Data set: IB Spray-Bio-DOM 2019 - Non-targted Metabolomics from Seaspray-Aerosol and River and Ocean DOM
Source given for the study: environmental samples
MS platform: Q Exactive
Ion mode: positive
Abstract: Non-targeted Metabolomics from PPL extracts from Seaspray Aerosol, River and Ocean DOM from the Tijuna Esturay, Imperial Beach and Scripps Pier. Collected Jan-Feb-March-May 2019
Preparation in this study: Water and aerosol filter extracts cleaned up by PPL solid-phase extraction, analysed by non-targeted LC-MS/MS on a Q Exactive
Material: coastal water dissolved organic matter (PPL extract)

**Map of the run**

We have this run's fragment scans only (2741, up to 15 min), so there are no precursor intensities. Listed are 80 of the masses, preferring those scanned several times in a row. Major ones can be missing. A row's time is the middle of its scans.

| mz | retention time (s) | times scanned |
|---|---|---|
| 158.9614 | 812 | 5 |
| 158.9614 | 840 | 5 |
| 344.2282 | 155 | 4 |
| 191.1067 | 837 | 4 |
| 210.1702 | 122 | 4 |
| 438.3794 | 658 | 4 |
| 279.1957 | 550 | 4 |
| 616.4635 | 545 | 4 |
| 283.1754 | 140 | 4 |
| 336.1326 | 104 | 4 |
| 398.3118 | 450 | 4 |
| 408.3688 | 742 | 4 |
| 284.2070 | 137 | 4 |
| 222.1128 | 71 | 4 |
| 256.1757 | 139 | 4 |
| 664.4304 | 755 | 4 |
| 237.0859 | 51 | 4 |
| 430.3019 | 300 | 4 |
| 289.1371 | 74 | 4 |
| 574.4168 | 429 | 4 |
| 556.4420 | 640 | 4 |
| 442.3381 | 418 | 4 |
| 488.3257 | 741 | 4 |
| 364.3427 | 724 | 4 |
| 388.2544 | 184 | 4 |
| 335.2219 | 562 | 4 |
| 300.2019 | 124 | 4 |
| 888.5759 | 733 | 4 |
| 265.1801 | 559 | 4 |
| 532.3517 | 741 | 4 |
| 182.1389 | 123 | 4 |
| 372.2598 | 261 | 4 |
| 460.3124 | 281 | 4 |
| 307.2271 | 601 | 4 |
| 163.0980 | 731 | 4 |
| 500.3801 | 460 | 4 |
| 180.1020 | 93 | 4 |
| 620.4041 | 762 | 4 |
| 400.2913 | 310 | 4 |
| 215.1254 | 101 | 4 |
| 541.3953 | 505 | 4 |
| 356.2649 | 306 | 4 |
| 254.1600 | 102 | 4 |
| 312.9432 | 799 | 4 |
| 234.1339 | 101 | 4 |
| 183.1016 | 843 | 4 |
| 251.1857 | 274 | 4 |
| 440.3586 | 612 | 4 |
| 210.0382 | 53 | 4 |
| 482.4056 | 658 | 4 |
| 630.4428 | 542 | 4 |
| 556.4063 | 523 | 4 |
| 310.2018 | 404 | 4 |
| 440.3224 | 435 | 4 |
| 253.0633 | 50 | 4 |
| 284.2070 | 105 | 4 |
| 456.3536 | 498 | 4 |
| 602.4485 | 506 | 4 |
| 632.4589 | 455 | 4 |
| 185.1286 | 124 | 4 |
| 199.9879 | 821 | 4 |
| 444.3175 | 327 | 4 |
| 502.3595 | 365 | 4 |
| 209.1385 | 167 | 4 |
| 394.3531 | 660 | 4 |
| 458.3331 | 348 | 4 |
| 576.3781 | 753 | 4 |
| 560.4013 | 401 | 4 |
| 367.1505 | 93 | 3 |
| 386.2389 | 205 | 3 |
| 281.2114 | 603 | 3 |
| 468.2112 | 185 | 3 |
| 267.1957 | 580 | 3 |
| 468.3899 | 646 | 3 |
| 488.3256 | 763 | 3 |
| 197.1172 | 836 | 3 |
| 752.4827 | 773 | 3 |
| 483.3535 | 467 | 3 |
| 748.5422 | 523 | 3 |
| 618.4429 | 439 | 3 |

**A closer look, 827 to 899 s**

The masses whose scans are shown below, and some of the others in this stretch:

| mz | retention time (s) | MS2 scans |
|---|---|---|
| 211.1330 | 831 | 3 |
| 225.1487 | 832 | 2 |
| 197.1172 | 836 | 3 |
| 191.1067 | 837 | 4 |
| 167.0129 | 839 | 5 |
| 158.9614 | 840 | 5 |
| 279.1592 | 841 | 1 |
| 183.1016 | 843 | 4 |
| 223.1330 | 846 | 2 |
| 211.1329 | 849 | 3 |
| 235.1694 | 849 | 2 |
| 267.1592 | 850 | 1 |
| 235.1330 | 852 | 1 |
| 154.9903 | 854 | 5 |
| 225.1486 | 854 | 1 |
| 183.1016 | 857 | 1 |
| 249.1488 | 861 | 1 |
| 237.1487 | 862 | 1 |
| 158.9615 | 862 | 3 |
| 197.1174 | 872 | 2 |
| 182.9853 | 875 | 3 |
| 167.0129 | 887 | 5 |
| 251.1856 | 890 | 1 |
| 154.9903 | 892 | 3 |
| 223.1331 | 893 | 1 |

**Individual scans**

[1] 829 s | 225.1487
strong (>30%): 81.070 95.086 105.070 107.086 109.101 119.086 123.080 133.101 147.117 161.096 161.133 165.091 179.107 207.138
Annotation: C13H21O3+; most likely C13H20O3 as [M+H]+. No structure assigned. Estimated probability 0.73.
Assigned peaks: 207.138 C13H19O2+ (loss of H2O); 179.107 C11H15O2+ (loss of C2H6O); 165.091 C10H13O2+ (loss of C3H8O); 161.133 C12H17+ (loss of CH2O2 + H2O); 161.096 C11H13O+; 147.117 C11H15+ (loss of C2H6O3); 123.080 C8H11O+ (loss of C5H10O2); 119.086 C9H11+ (loss of C4H10O3); 109.101 C8H13+ (loss of C5H8O3); 107.086 C8H11+ (loss of C5H10O3); 105.070 C8H9+ (loss of C5H12O3); 95.086 C7H11+ (loss of C6H10O3); 81.070 C6H9+ (loss of C7H12O3)

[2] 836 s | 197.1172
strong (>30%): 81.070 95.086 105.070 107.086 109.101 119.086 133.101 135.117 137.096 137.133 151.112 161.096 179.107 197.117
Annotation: The ion is C11H17O3+. Estimated probability 1.00.
Assigned peaks: 197.117 precursor; 179.107 C11H15O2+ (loss of H2O); 161.096 C11H13O+ (loss of 2 H2O); 151.112 C10H15O+ (loss of CH2O2); 137.096 C9H13O+ (loss of C2H4O2); 135.117 C10H15+ (loss of CH2O3); 119.086 C9H11+ (loss of C2H6O3); 109.101 C8H13+ (loss of C3H4O3); 107.086 C8H11+ (loss of C3H6O3); 105.070 C8H9+ (loss of C3H8O3); 95.086 C7H11+ (loss of C4H6O3); 81.070 C6H9+ (loss of C5H8O3)
Candidates for C11H16O3 [M+H]+, with the chance of each: Loliolide, CC1(C)CC(O)CC2(C)OC(=O)C=C12 0.18; none of these 0.82

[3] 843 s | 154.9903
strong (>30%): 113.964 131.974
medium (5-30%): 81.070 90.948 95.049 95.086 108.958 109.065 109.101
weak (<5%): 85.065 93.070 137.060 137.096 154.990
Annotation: Likely iron adduct ion: FeC4H7N2O+. Estimated probability 0.92.

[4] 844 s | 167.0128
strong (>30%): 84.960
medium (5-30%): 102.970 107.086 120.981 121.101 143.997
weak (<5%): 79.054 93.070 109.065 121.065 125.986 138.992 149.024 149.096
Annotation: Likely inorganic or metal-containing ion. Estimated probability 0.80.

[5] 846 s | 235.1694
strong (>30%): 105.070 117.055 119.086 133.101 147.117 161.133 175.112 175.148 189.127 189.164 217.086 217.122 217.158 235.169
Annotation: Precursor loses H2O to 217.158, CH2O2 to 189.164, C2H6O to 189.127, C2H4O2 to 175.148. Fragments with one fitting formula: 161.133 C12H17+, 147.117 C11H15+, 119.086 C9H11+, 105.070 C8H9+. No formula scored well. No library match.

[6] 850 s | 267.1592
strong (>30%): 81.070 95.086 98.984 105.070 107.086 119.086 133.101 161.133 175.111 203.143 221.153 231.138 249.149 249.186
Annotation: The ion is C15H23O4+. Estimated probability 1.00.
Assigned peaks: 249.149 C15H21O3+ (loss of H2O); 231.138 C15H19O2+ (loss of 2 H2O); 221.153 C14H21O2+ (loss of CH2O2); 203.143 C14H19O+ (loss of CH2O2 + H2O); 175.111 C12H15O+ (loss of C3H8O3); 161.133 C12H17+ (loss of C3H6O4); 119.086 C9H11+ (loss of C6H12O4); 107.086 C8H11+ (loss of C7H12O4); 105.070 C8H9+ (loss of C7H14O4); 95.086 C7H11+ (loss of C8H12O4); 81.070 C6H9+ (loss of C9H14O4)
Candidates, with the chance of each: Dihydroartemisinin, CC1CCC2C(C)C(O)OC3OC4(C)CCC1C32OO4 as [M+H-H2O]+ 0.12; Deoxyartemisinin, CC1CCC2C(C)C(=O)OC3OC4(C)CCC1C32O4 as [M+H]+ 0.05; CC1CC2OC(=O)C(C)C2CC2(C)OC(=O)CCC12 as [M+H]+ 0.04; CC1=COC2OC3(C)CCC4C(C)CCC1C24OO3 as [M+H]+ 0.03; none of these 0.76

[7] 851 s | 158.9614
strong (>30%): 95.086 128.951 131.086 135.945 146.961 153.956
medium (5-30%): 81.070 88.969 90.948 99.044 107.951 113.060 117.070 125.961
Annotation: Likely salt cluster ion. Estimated probability 0.80.

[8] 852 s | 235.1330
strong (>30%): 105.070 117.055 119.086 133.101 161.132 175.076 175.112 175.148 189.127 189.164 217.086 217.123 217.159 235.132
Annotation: Precursor loses H2O to 217.123, CH2O2 to 189.127, C2H4O2 to 175.112, C2H2O3 to 161.132. Fragments with one fitting formula: 161.132 C12H17+, 119.086 C9H11+, 117.055 C5H9O3+, 105.070 C8H9+. No formula scored well. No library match.

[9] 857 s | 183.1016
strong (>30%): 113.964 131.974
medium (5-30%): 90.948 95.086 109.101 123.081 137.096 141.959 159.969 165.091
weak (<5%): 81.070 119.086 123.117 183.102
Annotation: Tentative composition C10H15O3+. Much of the strong signal is not assigned to this ion.

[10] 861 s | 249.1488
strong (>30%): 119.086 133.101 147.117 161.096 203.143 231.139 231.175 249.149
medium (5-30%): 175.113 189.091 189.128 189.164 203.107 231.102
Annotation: C15H21O3+; most likely C15H20O3 as [M+H]+. No structure assigned. Estimated probability 0.93. Class: Prenol lipids.
Assigned peaks: 249.149 precursor; 231.139 C15H19O2+ (loss of H2O); 203.143 C14H19O+ (loss of CH2O2); 203.107 C13H15O2+ (loss of C2H6O); 189.128 C13H17O+ (loss of C2H4O2); 189.091 C12H13O2+ (loss of C3H8O); 175.113 C12H15O+ (loss of C3H6O2); 161.096 C11H13O+ (loss of C4H8O2); 147.117 C11H15+ (loss of C4H6O3); 119.086 C9H11+ (loss of C6H10O3)

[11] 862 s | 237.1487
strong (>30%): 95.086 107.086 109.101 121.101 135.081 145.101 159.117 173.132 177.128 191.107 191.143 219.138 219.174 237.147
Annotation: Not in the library, but it fragments like parthenolide (C=C1C(=O)OC2C1CCC(C)=CCCC1(C)OC21) offset by -12.0000 = -C. Likely C14H20O3, observed as [M+H]+. The scaffold is a hypothesis.
Assigned peaks: 237.147 precursor; 219.138 C14H19O2+ (loss of H2O); 191.143 C13H19O+ (loss of CH2O2); 191.107 C12H15O2+ (loss of C2H6O); 177.128 C12H17O+ (loss of C2H4O2); 173.132 C13H17+ (loss of CH2O2 + H2O); 159.117 C12H15+ (loss of C2H6O3); 145.101 C11H13+ (loss of C3H8O3); 135.081 C9H11O+ (loss of C5H10O2); 121.101 C9H13+ (loss of C5H8O3); 109.101 C8H13+ (loss of C6H8O3); 107.086 C8H11+ (loss of C6H10O3); 95.086 C7H11+ (loss of C7H10O3)

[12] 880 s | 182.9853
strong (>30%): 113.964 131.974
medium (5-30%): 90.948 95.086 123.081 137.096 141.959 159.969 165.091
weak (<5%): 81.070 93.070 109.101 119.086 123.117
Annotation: Likely iron adduct ion: FeC5H7N2O2+. A better scan would help confirm this. Estimated probability 0.92.

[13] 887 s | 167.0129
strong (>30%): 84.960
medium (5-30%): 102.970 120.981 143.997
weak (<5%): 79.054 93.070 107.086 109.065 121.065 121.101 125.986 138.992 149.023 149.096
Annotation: Likely inorganic or metal-containing ion. Estimated probability 0.80.

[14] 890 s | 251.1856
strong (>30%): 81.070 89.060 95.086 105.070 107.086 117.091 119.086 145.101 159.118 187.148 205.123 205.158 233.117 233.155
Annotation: C12H27O5+; most likely C12H26O5 as [M+H]+. No structure assigned. Estimated probability 0.90. Class: Organooxygen compounds.
Assigned peaks: 119.086 C9H11+; 117.091 C6H13O2+ (loss of C6H14O3); 107.086 C8H11+; 105.070 C8H9+; 95.086 C7H11+; 89.060 C4H9O2+ (loss of C8H18O3); 81.070 C6H9+

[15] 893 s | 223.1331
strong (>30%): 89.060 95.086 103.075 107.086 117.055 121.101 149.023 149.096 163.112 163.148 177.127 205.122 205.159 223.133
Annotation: The ion is C13H19O3+. Estimated probability 1.00.
Assigned peaks: 223.133 precursor; 205.122 C13H17O2+ (loss of H2O); 177.127 C12H17O+ (loss of CH2O2); 163.112 C11H15O+ (loss of C2H4O2); 149.096 C10H13O+ (loss of C3H6O2); 121.101 C9H13+ (loss of C4H6O3); 117.055 C5H9O3+ (loss of C8H10); 107.086 C8H11+ (loss of C5H8O3); 103.075 C5H11O2+ (loss of C8H8O); 95.086 C7H11+ (loss of C6H8O3)

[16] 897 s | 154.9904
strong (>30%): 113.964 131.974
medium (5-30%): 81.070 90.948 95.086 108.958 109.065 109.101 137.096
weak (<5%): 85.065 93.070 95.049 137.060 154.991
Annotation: Likely iron adduct ion: FeC4H7N2O+. Estimated probability 0.92.

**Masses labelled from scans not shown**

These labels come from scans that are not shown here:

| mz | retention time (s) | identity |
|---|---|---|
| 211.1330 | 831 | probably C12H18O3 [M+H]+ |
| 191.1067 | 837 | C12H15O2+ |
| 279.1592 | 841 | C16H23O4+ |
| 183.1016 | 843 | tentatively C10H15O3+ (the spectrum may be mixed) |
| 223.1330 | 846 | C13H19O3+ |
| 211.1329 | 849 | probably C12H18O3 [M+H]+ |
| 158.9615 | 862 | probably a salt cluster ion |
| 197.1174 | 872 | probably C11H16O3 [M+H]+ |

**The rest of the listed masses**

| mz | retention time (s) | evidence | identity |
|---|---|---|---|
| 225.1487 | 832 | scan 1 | probably C13H20O3 [M+H]+ |
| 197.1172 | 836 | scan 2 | C11H17O3+ |
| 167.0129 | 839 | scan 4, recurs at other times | probably an inorganic or metal-containing ion (perhaps background, or a peak's tail) |
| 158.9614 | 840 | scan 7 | probably a salt cluster ion |
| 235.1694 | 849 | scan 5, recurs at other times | unlabelled (perhaps background, or a peak's tail) |
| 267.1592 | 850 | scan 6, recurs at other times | C15H23O4+ (perhaps background, or a peak's tail) |
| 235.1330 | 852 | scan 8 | unlabelled |
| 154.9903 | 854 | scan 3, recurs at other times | probably an iron adduct ion (perhaps background, or a peak's tail) |
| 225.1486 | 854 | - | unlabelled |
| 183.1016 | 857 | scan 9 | tentatively C10H15O3+ (the spectrum may be mixed) |
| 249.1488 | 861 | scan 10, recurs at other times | probably C15H20O3 [M+H]+ (perhaps background, or a peak's tail) |
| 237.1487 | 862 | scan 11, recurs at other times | probably C14H20O3 [M+H]+ (perhaps background, or a peak's tail) |
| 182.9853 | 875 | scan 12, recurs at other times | probably an iron adduct ion (perhaps background, or a peak's tail) |
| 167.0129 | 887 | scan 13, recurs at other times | probably an inorganic or metal-containing ion (perhaps background, or a peak's tail) |
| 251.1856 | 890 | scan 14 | probably C12H26O5 [M+H]+ |
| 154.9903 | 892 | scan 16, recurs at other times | probably an iron adduct ion (perhaps background, or a peak's tail) |
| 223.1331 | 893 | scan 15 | C13H19O3+ |